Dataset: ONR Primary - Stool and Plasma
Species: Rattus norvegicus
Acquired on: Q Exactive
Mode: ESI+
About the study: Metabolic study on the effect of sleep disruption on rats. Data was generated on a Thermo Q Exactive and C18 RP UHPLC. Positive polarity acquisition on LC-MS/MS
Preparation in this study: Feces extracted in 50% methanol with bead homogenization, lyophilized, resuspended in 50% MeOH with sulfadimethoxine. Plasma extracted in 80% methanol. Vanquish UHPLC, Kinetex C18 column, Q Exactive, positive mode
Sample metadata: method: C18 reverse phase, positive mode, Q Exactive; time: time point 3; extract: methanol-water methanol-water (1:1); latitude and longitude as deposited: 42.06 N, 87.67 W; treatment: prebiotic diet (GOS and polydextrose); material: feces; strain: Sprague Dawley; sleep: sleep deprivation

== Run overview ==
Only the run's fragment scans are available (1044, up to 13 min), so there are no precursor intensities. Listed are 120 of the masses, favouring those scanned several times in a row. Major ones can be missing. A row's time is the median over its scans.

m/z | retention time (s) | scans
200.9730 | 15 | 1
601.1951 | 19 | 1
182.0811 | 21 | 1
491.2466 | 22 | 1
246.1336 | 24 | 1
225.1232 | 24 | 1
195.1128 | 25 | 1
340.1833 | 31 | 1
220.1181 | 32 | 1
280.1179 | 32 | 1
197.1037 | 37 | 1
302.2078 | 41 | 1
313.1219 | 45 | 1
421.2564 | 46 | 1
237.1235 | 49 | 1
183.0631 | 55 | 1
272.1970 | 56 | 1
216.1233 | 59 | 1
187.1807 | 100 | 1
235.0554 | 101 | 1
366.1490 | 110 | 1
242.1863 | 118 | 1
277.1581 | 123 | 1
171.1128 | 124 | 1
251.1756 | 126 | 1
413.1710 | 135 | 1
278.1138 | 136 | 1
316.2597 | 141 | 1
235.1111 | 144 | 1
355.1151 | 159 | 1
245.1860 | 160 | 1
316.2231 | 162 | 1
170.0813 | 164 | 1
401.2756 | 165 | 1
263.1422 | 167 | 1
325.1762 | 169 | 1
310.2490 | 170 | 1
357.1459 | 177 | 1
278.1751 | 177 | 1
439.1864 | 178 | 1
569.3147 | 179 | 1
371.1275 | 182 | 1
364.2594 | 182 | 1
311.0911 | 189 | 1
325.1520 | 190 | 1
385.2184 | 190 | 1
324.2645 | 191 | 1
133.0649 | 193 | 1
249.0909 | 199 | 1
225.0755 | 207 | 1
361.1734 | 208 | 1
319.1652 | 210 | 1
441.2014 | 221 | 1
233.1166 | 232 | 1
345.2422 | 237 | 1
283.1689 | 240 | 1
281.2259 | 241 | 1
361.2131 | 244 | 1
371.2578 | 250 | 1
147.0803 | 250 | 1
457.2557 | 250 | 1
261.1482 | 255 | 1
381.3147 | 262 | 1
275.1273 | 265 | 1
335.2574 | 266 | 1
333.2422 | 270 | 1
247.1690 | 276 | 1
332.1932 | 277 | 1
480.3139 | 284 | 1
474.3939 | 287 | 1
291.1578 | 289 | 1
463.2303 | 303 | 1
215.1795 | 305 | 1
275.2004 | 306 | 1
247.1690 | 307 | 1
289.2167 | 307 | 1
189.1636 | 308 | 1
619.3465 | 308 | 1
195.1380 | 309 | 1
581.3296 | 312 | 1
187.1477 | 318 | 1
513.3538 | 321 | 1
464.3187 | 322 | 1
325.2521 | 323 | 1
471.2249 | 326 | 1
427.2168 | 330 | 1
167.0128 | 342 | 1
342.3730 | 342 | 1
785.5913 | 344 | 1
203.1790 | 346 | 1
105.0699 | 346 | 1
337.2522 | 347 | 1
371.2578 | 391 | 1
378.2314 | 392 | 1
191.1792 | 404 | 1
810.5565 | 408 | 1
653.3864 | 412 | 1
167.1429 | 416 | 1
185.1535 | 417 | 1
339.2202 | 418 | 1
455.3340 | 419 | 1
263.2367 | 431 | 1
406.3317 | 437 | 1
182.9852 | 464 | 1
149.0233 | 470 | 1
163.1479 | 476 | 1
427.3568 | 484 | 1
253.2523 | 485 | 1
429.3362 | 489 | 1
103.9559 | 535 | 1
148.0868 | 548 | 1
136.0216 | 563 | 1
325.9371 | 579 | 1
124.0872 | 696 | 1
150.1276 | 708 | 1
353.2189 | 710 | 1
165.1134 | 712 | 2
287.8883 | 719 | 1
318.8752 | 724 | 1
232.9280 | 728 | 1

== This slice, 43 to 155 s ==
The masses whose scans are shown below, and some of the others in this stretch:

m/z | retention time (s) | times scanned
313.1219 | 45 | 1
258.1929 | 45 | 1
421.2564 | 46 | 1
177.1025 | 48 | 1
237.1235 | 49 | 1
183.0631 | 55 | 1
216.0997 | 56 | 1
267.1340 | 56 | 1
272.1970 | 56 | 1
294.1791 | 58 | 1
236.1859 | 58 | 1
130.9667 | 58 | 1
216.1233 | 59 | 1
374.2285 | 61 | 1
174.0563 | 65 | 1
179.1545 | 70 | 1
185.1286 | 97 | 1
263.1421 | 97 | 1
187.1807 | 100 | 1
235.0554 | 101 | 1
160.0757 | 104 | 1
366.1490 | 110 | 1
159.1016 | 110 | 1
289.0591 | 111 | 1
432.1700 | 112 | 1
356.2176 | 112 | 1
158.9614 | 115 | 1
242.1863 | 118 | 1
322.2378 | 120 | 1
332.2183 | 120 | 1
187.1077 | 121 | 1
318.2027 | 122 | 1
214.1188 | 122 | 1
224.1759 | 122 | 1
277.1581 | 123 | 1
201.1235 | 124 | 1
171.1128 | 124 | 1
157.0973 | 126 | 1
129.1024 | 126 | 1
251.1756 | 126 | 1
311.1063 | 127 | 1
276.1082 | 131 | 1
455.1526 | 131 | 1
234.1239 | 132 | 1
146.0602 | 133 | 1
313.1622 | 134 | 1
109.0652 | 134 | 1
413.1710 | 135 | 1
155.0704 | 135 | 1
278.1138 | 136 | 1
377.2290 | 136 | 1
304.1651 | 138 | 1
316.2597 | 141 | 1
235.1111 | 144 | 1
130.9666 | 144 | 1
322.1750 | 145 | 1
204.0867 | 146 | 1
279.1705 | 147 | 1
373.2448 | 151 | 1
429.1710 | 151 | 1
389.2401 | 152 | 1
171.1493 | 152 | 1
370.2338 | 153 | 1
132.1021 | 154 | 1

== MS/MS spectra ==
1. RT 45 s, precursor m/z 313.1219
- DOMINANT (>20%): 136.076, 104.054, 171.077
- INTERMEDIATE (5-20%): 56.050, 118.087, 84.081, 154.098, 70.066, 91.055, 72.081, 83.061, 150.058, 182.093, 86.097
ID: Likely formula C14H20N2O4S ([M+H]+, ion C14H21N2O4S+). Likely class: Carboxylic acids and derivatives.
Chance of each structure for C14H20N2O4S [M+H]+: 9% Tyr-Met, CSCCC(NC(=O)C(N)Cc1ccc(O)cc1)C(=O)O; 9% Methionyl-tyrosine, CSCCC(N)C(=O)NC(Cc1ccc(O)cc1)C(=O)O; 82% other
Peak assignments: 56.050 = C3H6N+; 70.066 = C4H8N+; 72.081 = C4H10N+; 83.061 = C4H7N2+; 84.081 = C5H10N+; 86.097 = C5H12N+; 91.055 = C7H7+; 104.054 = C4H10NS+; 118.087 = C5H12NO2+ loss of C9H9NO2S; 136.076 = C8H10NO+ loss of C6H11NO3S; 150.058 = C5H12NO2S+ loss of C9H9NO2; 171.077 = C7H11N2O3+ loss of C7H10OS

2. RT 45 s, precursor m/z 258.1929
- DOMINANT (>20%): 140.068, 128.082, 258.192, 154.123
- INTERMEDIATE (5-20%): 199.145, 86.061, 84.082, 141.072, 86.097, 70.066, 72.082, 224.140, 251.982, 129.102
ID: Likely formula C11H23N5O2 ([M+H]+, ion C11H24N5O2+). Likely class: Carboxylic acids and derivatives.
Chance of each structure for C11H23N5O2 [M+H]+: 12% CC(C)CC(NC(=O)CCCN=C(N)N)C(N)=O (in silico); 5% CCC(C)C(NC(=O)CCCN=C(N)N)C(N)=O (in silico); 83% other
Peak assignments: 70.066 = C4H8N+ loss of C7H16N4O2; 72.082 = C4H10N+ loss of C7H14N4O2; 84.082 = C5H10N+ loss of C6H14N4O2; 86.061 = C4H8NO+ loss of C7H16N4O; 86.097 = C5H12N+ loss of C6H12N4O2; 128.082 = C5H10N3O+ loss of C6H14N2O; 129.102 = C6H13N2O+ loss of C5H11N3O; 154.123 = C9H16NO+ loss of C2H8N4O; 199.145 = C10H19N2O2+ loss of CH5N3; 258.192 = C11H24N5O2+ (precursor)

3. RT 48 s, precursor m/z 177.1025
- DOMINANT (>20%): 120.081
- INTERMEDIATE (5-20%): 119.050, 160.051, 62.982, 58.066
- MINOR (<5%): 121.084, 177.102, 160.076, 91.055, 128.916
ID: The ion is C10H13N2O+. May be an in-source fragment.
Peak assignments: 58.066 = C3H8N+ loss of C7H5NO; 119.050 = C8H7O+ loss of C2H6N2; 120.081 = C8H10N+ loss of C2H3NO; 177.102 = C10H13N2O+ (precursor)

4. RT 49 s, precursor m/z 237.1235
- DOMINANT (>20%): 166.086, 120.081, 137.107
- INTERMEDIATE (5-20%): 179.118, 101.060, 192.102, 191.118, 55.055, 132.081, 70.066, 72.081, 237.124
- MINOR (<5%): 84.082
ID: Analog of Glycyl-L-phenylalanine (NCC(=O)NC(Cc1ccccc1)C(=O)O); mass difference +14.0157, +CH2. Likely C12H16N2O3, observed as [M+H]+. The scaffold is a hypothesis.
Peak assignments: 55.055 = C4H7+ loss of C8H10N2O3; 70.066 = C4H8N+ loss of C8H9NO3; 72.081 = C4H10N+ loss of C8H7NO3; 84.082 = C5H10N+ loss of C7H7NO3; 101.060 = C5H9O2+ loss of C7H8N2O; 120.081 = C8H10N+ loss of C4H7NO3; 166.086 = C9H12NO2+ loss of C3H5NO; 191.118 = C11H15N2O+ loss of CH2O2; 192.102 = C11H14NO2+ loss of CH3NO; 237.124 = C12H17N2O3+ (precursor)

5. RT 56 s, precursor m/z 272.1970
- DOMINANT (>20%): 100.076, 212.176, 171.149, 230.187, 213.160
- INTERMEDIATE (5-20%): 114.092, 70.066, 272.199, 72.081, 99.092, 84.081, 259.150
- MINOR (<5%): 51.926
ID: [M+H]+ of C13H25N3O3; best candidate, uncertain: N-[4-[3-acetamidopropyl(acetyl)amino]butyl]acetamide, CC(=O)NCCCCN(CCCNC(C)=O)C(C)=O. Likely class: Carboxylic acids and derivatives.
Chance of each structure for C13H25N3O3 [M+H]+: 56% N-[4-[3-acetamidopropyl(acetyl)amino]butyl]acetamide, CC(=O)NCCCCN(CCCNC(C)=O)C(C)=O; 44% other
Peak assignments: 70.066 = C4H8N+; 72.081 = C4H10N+; 84.081 = C5H10N+ loss of C8H16N2O3; 99.092 = C5H11N2+ loss of C8H15NO3; 100.076 = C5H10NO+ loss of C8H16N2O2; 114.092 = C6H12NO+ loss of C7H14N2O2; 171.149 = C9H19N2O+ loss of C4H7NO2; 212.176 = C11H22N3O+ loss of C2H4O2; 213.160 = C11H21N2O2+ loss of C2H5NO; 230.187 = C11H24N3O2+ loss of C2H2O; 272.199 = C13H26N3O3+ (precursor)

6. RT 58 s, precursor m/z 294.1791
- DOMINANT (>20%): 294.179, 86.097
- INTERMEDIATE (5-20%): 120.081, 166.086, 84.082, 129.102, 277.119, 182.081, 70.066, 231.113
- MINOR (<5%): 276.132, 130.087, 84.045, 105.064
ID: Comes out with scan 5, and together they fit one molecule, C13H25N3O3, as [M+H]+ there and [M+Na]+ here. [M+Na]+ of C13H25N3O3; best candidate, uncertain: N-[4-[3-acetamidopropyl(acetyl)amino]butyl]acetamide, CC(=O)NCCCCN(CCCNC(C)=O)C(C)=O. Likely class: Carboxylic acids and derivatives. This ion alone may not settle the call.
Peak assignments: 70.066 = C4H8N+; 84.082 = C5H10N+; 86.097 = C5H12N+; 120.081 = C8H10N+; 129.102 = C6H13N2O+ loss of C7H12NNaO2; 130.087 = C6H12NO2+ loss of C7H13N2NaO; 166.086 = C9H12NO2+; 182.081 = C9H12NO3+; 294.179 = C13H25N3NaO3+ (precursor)

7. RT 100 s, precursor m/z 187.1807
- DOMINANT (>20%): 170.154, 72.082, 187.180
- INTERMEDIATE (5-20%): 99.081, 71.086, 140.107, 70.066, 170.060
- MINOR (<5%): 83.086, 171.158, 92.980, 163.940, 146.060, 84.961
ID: Tentatively putrescine-C6:0, CCCCCC(=O)NCCCCN or a related isomer (C10H22N2O, [M+H]+). The candidate was generated in silico. Likely class: Carboximidic acids and derivatives.
Peak assignments: 70.066 = C4H8N+ loss of C6H15NO; 71.086 = C5H11+ loss of C5H12N2O; 72.082 = C4H10N+ loss of C6H13NO; 83.086 = C6H11+ loss of C4H12N2O; 99.081 = C6H11O+ loss of C4H12N2; 170.154 = C10H20NO+ loss of NH3; 187.180 = C10H23N2O+ (precursor)

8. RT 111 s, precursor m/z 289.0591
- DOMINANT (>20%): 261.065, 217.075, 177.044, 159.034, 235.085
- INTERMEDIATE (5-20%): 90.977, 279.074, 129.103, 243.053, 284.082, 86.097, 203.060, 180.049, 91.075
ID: Mass differences fit CO to 261.065, CH2O2 to 243.053. Small ions: 129.103 C6H13N2O+. Candidate ion formulas, none certain: C11H14ClN2O5+, score 0.10. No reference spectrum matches.

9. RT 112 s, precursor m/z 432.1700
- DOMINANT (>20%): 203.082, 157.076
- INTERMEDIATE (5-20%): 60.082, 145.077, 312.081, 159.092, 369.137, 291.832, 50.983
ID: Candidate ion formulas, none certain: C20H26N5O4S+, score 0.55; C28H22N3O2+, score 0.45. The first would be C20H25N5O4S as [M+H]+. Assuming C20H26N5O4S+: fragments: 312.081 C16H14N3O2S+, 203.082 C11H11N2O2+, 159.092 C10H11N2+, 157.076 C10H9N2+, 145.077 C9H9N2+, 60.082 C3H10N+. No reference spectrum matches.

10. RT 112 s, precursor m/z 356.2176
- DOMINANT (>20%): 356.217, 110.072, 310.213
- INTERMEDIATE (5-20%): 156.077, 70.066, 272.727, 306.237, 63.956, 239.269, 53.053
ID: Best ion formula, uncertain: C17H30N3O5+. This ion alone may not settle the call.
Peak assignments: 70.066 = C4H8N+; 110.072 = C5H8N3+; 156.077 = C6H10N3O2+; 310.213 = C16H28N3O3+ loss of CH2O2; 356.217 = C17H30N3O5+ (precursor)

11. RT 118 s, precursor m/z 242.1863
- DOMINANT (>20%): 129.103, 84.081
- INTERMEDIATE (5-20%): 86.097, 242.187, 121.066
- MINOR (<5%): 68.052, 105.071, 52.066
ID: The ion is C12H24N3O2+. Likely class: Carboxylic acids and derivatives.
Chance of each structure: 9% isoleucyl-lysine, CCC(C)C(N)C(=O)NC(CCCCN)C(=O)O as [M+H-H2O]+; 8% 3-(4-aminobutyl)-6-(2-methylpropyl)piperazine-2,5-dione, CC(C)CC1NC(=O)C(CCCCN)NC1=O as [M+H]+; 83% other
Peak assignments: 84.081 = C5H10N+ loss of C7H14N2O2; 86.097 = C5H12N+ loss of C7H12N2O2; 121.066 = C8H9O+; 129.103 = C6H13N2O+ loss of C6H11NO; 242.187 = C12H24N3O2+ (precursor)

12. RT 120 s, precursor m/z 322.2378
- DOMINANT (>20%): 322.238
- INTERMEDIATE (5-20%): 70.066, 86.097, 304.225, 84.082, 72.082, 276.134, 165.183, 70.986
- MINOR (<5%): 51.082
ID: The ion is C19H32NO3+.
Chance of each structure for C19H31NO3 [M+H]+: 17% CCN(CC)CC1C(=O)OC2C1CCC(C)=CCCC1(C)OC21; 6% CCN(CC)CCCOC(=O)COc1cc(C)ccc1C(C)C; 5% CCN(CC)CC1C(=O)OC23C(CCC4(C)OC42)C(C)CCC13; 72% other
Peak assignments: 70.066 = C4H8N+; 72.082 = C4H10N+; 84.082 = C5H10N+; 86.097 = C5H12N+; 322.238 = C19H32NO3+ (precursor)

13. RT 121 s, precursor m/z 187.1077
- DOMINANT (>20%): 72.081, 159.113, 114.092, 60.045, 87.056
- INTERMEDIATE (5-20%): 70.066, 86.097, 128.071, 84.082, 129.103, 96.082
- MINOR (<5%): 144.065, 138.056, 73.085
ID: The ion is C8H15N2O3+. Likely class: Carboxylic acids and derivatives.
Chance of each structure for C8H14N2O3 [M+H]+: 33% 3-(hydroxymethyl)-6-propan-2-ylpiperazine-2,5-dione, CC(C)C1NC(=O)C(CO)NC1=O; 67% other
Peak assignments: 60.045 = C2H6NO+ loss of C6H9NO2; 70.066 = C4H8N+ loss of C4H7NO3; 72.081 = C4H10N+ loss of C4H5NO3; 84.082 = C5H10N+ loss of C3H5NO3; 86.097 = C5H12N+ loss of C3H3NO3; 87.056 = C3H7N2O+ loss of C5H8O2; 96.082 = C6H10N+ loss of C2H5NO3; 114.092 = C6H12NO+ loss of C2H3NO2; 128.071 = C6H10NO2+ loss of C2H5NO; 129.103 = C6H13N2O+ loss of C2H2O2; 138.056 = C7H8NO2+; 144.065 = C6H10NO3+ loss of C2H5N; 159.113 = C7H15N2O2+ loss of CO

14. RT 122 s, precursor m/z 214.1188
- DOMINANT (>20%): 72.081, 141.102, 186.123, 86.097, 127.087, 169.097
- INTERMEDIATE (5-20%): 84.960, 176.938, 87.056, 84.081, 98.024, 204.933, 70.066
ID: The ion is C9H16N3O3+. Likely class: Carboxylic acids and derivatives.
Chance of each structure: 14% Asn-Val, CC(C)C(NC(=O)C(N)CC(N)=O)C(=O)O as [M+H-H2O]+; 7% 2-[(2S,5S)-3,6-dioxo-5-propan-2-ylpiperazin-2-yl]acetamide, CC(C)C1NC(=O)C(CC(N)=O)NC1=O as [M+H]+ (in silico); 79% other
Peak assignments: 70.066 = C4H8N+ loss of C5H8N2O3; 72.081 = C4H10N+ loss of C5H6N2O3; 84.081 = C5H10N+ loss of C4H6N2O3; 86.097 = C5H12N+ loss of C4H4N2O3; 87.056 = C3H7N2O+ loss of C6H9NO2; 98.024 = C4H4NO2+ loss of C5H12N2O; 127.087 = C6H11N2O+ loss of C3H5NO2; 141.102 = C7H13N2O+ loss of C2H3NO2; 169.097 = C8H13N2O2+ loss of CH3NO; 186.123 = C8H16N3O2+ loss of CO

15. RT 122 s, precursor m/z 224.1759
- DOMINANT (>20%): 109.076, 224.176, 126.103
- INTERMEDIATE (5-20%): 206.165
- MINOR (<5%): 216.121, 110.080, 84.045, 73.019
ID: Likely formula C12H21N3O ([M+H]+, ion C12H22N3O+).
Peak assignments: 84.045 = C4H6NO+ loss of C8H16N2; 109.076 = C6H9N2+ loss of C6H13NO; 126.103 = C6H12N3+ loss of C6H10O; 206.165 = C12H20N3+ loss of H2O; 224.176 = C12H22N3O+ (precursor)

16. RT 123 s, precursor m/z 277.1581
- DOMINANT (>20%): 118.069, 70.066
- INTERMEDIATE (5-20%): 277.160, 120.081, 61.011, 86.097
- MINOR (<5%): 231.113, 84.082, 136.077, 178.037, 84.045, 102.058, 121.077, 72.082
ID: Likely formula C12H24N2O3S ([M+H]+, ion C12H25N2O3S+).
Peak assignments: 61.011 = C2H5S+; 70.066 = C4H8N+; 86.097 = C5H12N+ loss of C7H13NO3S; 118.069 = C5H12NS+ loss of C7H13NO3; 120.081 = C8H10N+; 277.160 = C12H25N2O3S+ (precursor)

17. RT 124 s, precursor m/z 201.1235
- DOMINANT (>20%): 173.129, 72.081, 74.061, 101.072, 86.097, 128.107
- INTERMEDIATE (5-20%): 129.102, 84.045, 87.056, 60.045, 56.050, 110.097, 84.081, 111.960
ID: The ion is C9H17N2O3+. Likely class: Carboxylic acids and derivatives.
Chance of each structure for C9H16N2O3 [M+H]+: 26% 3-[(1R)-1-hydroxyethyl]-6-propan-2-ylpiperazine-2,5-dione, CC(C)C1NC(=O)C(C(C)O)NC1=O; 74% other
Peak assignments: 56.050 = C3H6N+ loss of C6H11NO3; 60.045 = C2H6NO+ loss of C7H11NO2; 72.081 = C4H10N+ loss of C5H7NO3; 74.061 = C3H8NO+ loss of C6H9NO2; 84.045 = C4H6NO+ loss of C5H11NO2; 84.081 = C5H10N+ loss of C4H7NO3; 86.097 = C5H12N+ loss of C4H5NO3; 87.056 = C3H7N2O+ loss of C6H10O2; 101.072 = C4H9N2O+ loss of C5H8O2; 110.097 = C7H12N+ loss of C2H5NO3; 128.107 = C7H14NO+ loss of C2H3NO2; 129.102 = C6H13N2O+ loss of C3H4O2; 173.129 = C8H17N2O2+ loss of CO

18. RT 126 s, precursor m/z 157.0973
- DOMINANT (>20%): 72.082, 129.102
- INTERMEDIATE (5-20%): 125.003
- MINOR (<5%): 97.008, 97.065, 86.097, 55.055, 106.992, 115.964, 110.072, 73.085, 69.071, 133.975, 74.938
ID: The ion is C7H13N2O2+.
Peak assignments: 72.082 = C4H10N+ loss of C3H3NO2; 129.102 = C6H13N2O+ loss of CO

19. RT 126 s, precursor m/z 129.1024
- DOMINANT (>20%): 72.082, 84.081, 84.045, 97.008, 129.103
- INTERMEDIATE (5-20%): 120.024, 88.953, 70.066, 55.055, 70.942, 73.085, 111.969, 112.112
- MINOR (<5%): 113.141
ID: The ion is C6H13N2O+.
Peak assignments: 55.055 = C4H7+ loss of C2H6N2O; 70.066 = C4H8N+ loss of C2H5NO; 72.082 = C4H10N+ loss of C2H3NO; 84.045 = C4H6NO+ loss of C2H7N; 84.081 = C5H10N+ loss of CH3NO; 129.103 = C6H13N2O+ (precursor)

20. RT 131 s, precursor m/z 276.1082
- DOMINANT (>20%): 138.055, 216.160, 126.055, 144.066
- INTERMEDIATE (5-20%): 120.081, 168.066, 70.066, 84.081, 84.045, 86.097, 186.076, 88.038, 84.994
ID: Best ion formula, uncertain: C11H18NO7+. This scan alone may not settle the call.
Chance of each structure: 9% CC(O)=NC1C2OCC(O2)C(O)C1OC(C)C(=O)O as [M+H]+; 9% N-Acetylmuramic Acid, CC(=O)NC1C(O)OC(CO)C(O)C1OC(C)C(=O)O as [M+H-H2O]+; 9% C=CC(=O)N(C(C)=O)C1C(O)OC(CO)C(O)C1O as [M+H]+; 73% other
Peak assignments: 70.066 = C4H8N+; 84.045 = C4H6NO+ loss of C7H12O6; 84.081 = C5H10N+ loss of C6H8O7; 86.097 = C5H12N+ loss of C6H6O7; 120.081 = C8H10N+ loss of C3H8O7; 126.055 = C6H8NO2+ loss of C5H10O5; 138.055 = C7H8NO2+ loss of C4H10O5; 144.066 = C6H10NO3+ loss of C5H8O4; 168.066 = C8H10NO3+ loss of C3H8O4; 186.076 = C8H12NO4+ loss of C3H6O3

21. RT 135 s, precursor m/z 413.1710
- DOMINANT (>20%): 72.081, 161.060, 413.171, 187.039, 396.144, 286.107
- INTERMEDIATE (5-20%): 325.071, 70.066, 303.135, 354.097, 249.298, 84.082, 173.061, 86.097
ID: Level 4: C22H25N2O6+.
Peak assignments: 70.066 = C4H8N+; 72.081 = C4H10N+; 84.082 = C5H10N+; 86.097 = C5H12N+; 161.060 = C10H9O2+; 173.061 = C11H9O2+; 187.039 = C11H7O3+; 303.135 = C16H19N2O4+ loss of C6H6O2; 325.071 = C18H13O6+ loss of C4H12N2; 354.097 = C19H16NO6+ loss of C3H9N; 396.144 = C22H22NO6+ loss of NH3; 413.171 = C22H25N2O6+ (precursor)

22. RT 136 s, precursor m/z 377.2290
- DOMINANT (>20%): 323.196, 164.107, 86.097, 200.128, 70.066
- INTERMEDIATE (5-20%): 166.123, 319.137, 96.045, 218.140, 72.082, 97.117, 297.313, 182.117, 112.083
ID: Likely formula C17H32N2O7 ([M+H]+, ion C17H33N2O7+).
Peak assignments: 70.066 = C4H8N+; 72.082 = C4H10N+; 86.097 = C5H12N+; 96.045 = C5H6NO+; 164.107 = C10H14NO+; 166.123 = C10H16NO+; 200.128 = C10H18NO3+ loss of C7H15NO4; 218.140 = C10H20NO4+ loss of C7H13NO3; 323.196 = C17H27N2O4+ loss of 3 H2O

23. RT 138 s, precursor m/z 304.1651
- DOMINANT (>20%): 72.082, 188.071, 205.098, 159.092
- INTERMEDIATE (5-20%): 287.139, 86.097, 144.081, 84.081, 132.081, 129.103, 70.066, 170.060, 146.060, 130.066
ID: Tentative: Val-trp (C16H21N3O3, [M+H]+), C(Cc1c[nH]c2ccccc12)(NC(=O)C(N)C(C)C)C(=O)O, or a close isomer. Compound class: Organic acids and derivatives / Carboxylic acids and derivatives.
Peak assignments: 70.066 = C4H8N+; 72.082 = C4H10N+; 84.081 = C5H10N+; 86.097 = C5H12N+; 129.103 = C6H13N2O+ loss of C10H9NO2; 130.066 = C9H8N+ loss of C7H14N2O3; 132.081 = C9H10N+ loss of C7H12N2O3; 144.081 = C10H10N+ loss of C6H12N2O3; 146.060 = C9H8NO+ loss of C7H14N2O2; 159.092 = C10H11N2+ loss of C6H11NO3; 170.060 = C11H8NO+ loss of C5H14N2O2; 188.071 = C11H10NO2+ loss of C5H12N2O; 205.098 = C11H13N2O2+ loss of C5H9NO; 287.139 = C16H19N2O3+ loss of NH3

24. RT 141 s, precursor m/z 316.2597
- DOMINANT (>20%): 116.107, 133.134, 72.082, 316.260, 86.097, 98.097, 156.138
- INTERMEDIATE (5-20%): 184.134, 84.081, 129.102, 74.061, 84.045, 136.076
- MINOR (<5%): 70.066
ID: Likely formula C16H33N3O3 ([M+H]+, ion C16H34N3O3+). This scan alone may not settle the call.
Peak assignments: 70.066 = C4H8N+; 72.082 = C4H10N+; 74.061 = C3H8NO+; 84.045 = C4H6NO+; 84.081 = C5H10N+; 86.097 = C5H12N+; 98.097 = C6H12N+; 116.107 = C6H14NO+; 129.102 = C6H13N2O+ loss of C10H21NO2; 133.134 = C6H17N2O+ loss of C10H17NO2; 136.076 = C8H10NO+; 156.138 = C9H18NO+ loss of C7H16N2O2; 184.134 = C10H18NO2+ loss of C6H16N2O; 316.260 = C16H34N3O3+ (precursor)

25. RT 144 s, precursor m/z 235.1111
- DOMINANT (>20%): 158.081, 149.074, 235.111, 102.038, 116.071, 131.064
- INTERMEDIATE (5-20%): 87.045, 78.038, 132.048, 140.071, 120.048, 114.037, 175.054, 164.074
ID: Likely formula C9H18N2O3S ([M+H]+, ion C9H19N2O3S+).
Chance of each structure for C9H18N2O3S [M+H]+: 13% CC(O)CC(=O)NCCC(=O)NCCS (in silico); 87% other
Peak assignments: 78.038 = C2H8NS+ loss of C7H11NO3; 87.045 = C4H7O2+ loss of C5H12N2OS; 102.038 = C4H8NS+ loss of C5H11NO3; 114.037 = C5H8NS+ loss of C4H11NO3; 116.071 = C5H10NO2+ loss of C4H9NOS; 120.048 = C4H10NOS+ loss of C5H9NO2; 131.064 = C5H11N2S+ loss of C4H8O3; 132.048 = C5H10NOS+ loss of C4H9NO2; 140.071 = C7H10NO2+; 149.074 = C5H13N2OS+ loss of C4H6O2; 158.081 = C7H12NO3+ loss of C2H7NS; 164.074 = C6H14NO2S+ loss of C3H5NO; 175.054 = C6H11N2O2S+ loss of C3H8O; 235.111 = C9H19N2O3S+ (precursor)

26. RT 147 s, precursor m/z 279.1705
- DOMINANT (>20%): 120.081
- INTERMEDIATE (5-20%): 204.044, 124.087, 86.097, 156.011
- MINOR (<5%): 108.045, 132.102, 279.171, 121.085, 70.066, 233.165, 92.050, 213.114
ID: Likely formula C15H22N2O3 ([M+H]+, ion C15H23N2O3+). Likely class: Carboxylic acids and derivatives.
Chance of each structure for C15H22N2O3 [M+H]+: 6% H-Phe-Leu-OH, CC(C)CC(NC(=O)C(N)Cc1ccccc1)C(=O)O; 4% Phenylalanylisoleucine, CCC(C)C(NC(=O)C(N)Cc1ccccc1)C(=O)O; 90% other
Peak assignments: 86.097 = C5H12N+ loss of C10H11NO3; 108.045 = C6H6NO+ loss of C9H17NO2; 120.081 = C8H10N+ loss of C7H13NO3; 132.102 = C6H14NO2+ loss of C9H9NO; 279.171 = C15H23N2O3+ (precursor)

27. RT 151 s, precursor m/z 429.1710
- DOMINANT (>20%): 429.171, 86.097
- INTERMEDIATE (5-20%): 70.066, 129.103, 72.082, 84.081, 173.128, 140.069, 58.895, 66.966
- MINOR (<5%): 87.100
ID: Small ions: 129.103 C6H13N2O+, 86.097 C5H12N+, 84.081 C5H10N+. Commonly read as 86.097 (leucine or isoleucine immonium), 84.081 (lysine or pipecolate immonium), though other structures fit. No confident formula. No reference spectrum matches.

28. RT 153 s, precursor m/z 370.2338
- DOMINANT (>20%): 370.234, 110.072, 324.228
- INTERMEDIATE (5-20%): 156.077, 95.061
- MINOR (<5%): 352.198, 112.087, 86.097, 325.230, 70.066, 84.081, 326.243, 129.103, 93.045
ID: Best ion formula, uncertain: C18H32N3O5+. Likely class: Carboxylic acids and derivatives.
Peak assignments: 70.066 = C4H8N+; 84.081 = C5H10N+; 86.097 = C5H12N+; 95.061 = C5H7N2+; 110.072 = C5H8N3+; 112.087 = C5H10N3+; 156.077 = C6H10N3O2+; 324.228 = C17H30N3O3+ loss of CH2O2; 370.234 = C18H32N3O5+ (precursor)

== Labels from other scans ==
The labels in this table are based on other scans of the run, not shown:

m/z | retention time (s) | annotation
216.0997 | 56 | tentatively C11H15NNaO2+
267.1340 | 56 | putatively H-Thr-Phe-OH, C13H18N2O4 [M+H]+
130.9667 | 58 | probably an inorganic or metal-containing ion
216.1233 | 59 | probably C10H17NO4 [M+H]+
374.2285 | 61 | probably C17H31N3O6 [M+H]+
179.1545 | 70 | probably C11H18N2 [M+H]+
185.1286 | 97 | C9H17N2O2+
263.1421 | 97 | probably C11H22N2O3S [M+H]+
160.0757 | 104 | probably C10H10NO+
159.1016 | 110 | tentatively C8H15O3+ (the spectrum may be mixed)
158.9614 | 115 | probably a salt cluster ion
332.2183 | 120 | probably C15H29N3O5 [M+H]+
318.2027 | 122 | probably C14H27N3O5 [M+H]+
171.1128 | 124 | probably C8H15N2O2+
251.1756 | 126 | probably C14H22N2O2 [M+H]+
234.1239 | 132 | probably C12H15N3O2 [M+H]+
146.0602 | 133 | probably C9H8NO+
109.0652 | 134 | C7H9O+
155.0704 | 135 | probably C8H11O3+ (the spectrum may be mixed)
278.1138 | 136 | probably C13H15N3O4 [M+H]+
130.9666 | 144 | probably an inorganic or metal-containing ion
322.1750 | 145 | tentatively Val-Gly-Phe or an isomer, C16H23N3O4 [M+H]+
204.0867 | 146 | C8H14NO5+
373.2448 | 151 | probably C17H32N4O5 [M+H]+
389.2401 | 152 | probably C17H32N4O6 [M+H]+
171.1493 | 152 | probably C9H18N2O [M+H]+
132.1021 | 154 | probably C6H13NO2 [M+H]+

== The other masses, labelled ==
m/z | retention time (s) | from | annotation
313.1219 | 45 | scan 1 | probably C14H20N2O4S [M+H]+
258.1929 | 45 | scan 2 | probably C11H23N5O2 [M+H]+
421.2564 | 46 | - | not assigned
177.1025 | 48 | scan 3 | C10H13N2O+
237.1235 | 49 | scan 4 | probably C12H16N2O3 [M+H]+
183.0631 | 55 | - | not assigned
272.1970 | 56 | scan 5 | tentatively N-[4-[3-acetamidopropyl(acetyl)amino]butyl]acetamide, C13H25N3O3 [M+H]+
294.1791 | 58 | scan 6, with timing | probably [M+Na]+ of the molecule that gives 272.1970 (C13H25N3O3)
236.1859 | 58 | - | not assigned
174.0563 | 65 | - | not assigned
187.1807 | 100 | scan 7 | tentatively putrescine-C6:0 or an isomer, C10H22N2O [M+H]+
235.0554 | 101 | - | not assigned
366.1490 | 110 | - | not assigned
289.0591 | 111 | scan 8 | not assigned
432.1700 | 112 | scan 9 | not assigned
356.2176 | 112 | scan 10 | tentatively C17H30N3O5+
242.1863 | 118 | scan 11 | C12H24N3O2+
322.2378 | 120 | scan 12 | C19H32NO3+
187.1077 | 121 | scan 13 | C8H15N2O3+
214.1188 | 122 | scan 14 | C9H16N3O3+
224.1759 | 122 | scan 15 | probably C12H21N3O [M+H]+
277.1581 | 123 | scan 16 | probably C12H24N2O3S [M+H]+
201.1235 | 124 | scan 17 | C9H17N2O3+
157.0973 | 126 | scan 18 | C7H13N2O2+
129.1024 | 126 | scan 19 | C6H13N2O+
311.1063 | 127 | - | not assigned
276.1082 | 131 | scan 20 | tentatively C11H18NO7+
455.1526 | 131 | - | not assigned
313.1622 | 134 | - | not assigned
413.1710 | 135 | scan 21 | C22H25N2O6+
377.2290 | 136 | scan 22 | probably C17H32N2O7 [M+H]+
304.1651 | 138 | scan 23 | tentatively Val-trp or an isomer, C16H21N3O3 [M+H]+
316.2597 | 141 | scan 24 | probably C16H33N3O3 [M+H]+
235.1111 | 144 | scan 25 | probably C9H18N2O3S [M+H]+
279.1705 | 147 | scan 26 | probably C15H22N2O3 [M+H]+
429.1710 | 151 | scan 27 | not assigned
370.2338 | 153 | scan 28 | tentatively C18H32N3O5+

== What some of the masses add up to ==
- At 56 s, 2 masses probably come from one molecule, tentatively N-[4-[3-acetamidopropyl(acetyl)amino]butyl]acetamide (C13H25N3O3): 272.1970 [M+H]+ and 294.1791 [M+Na]+.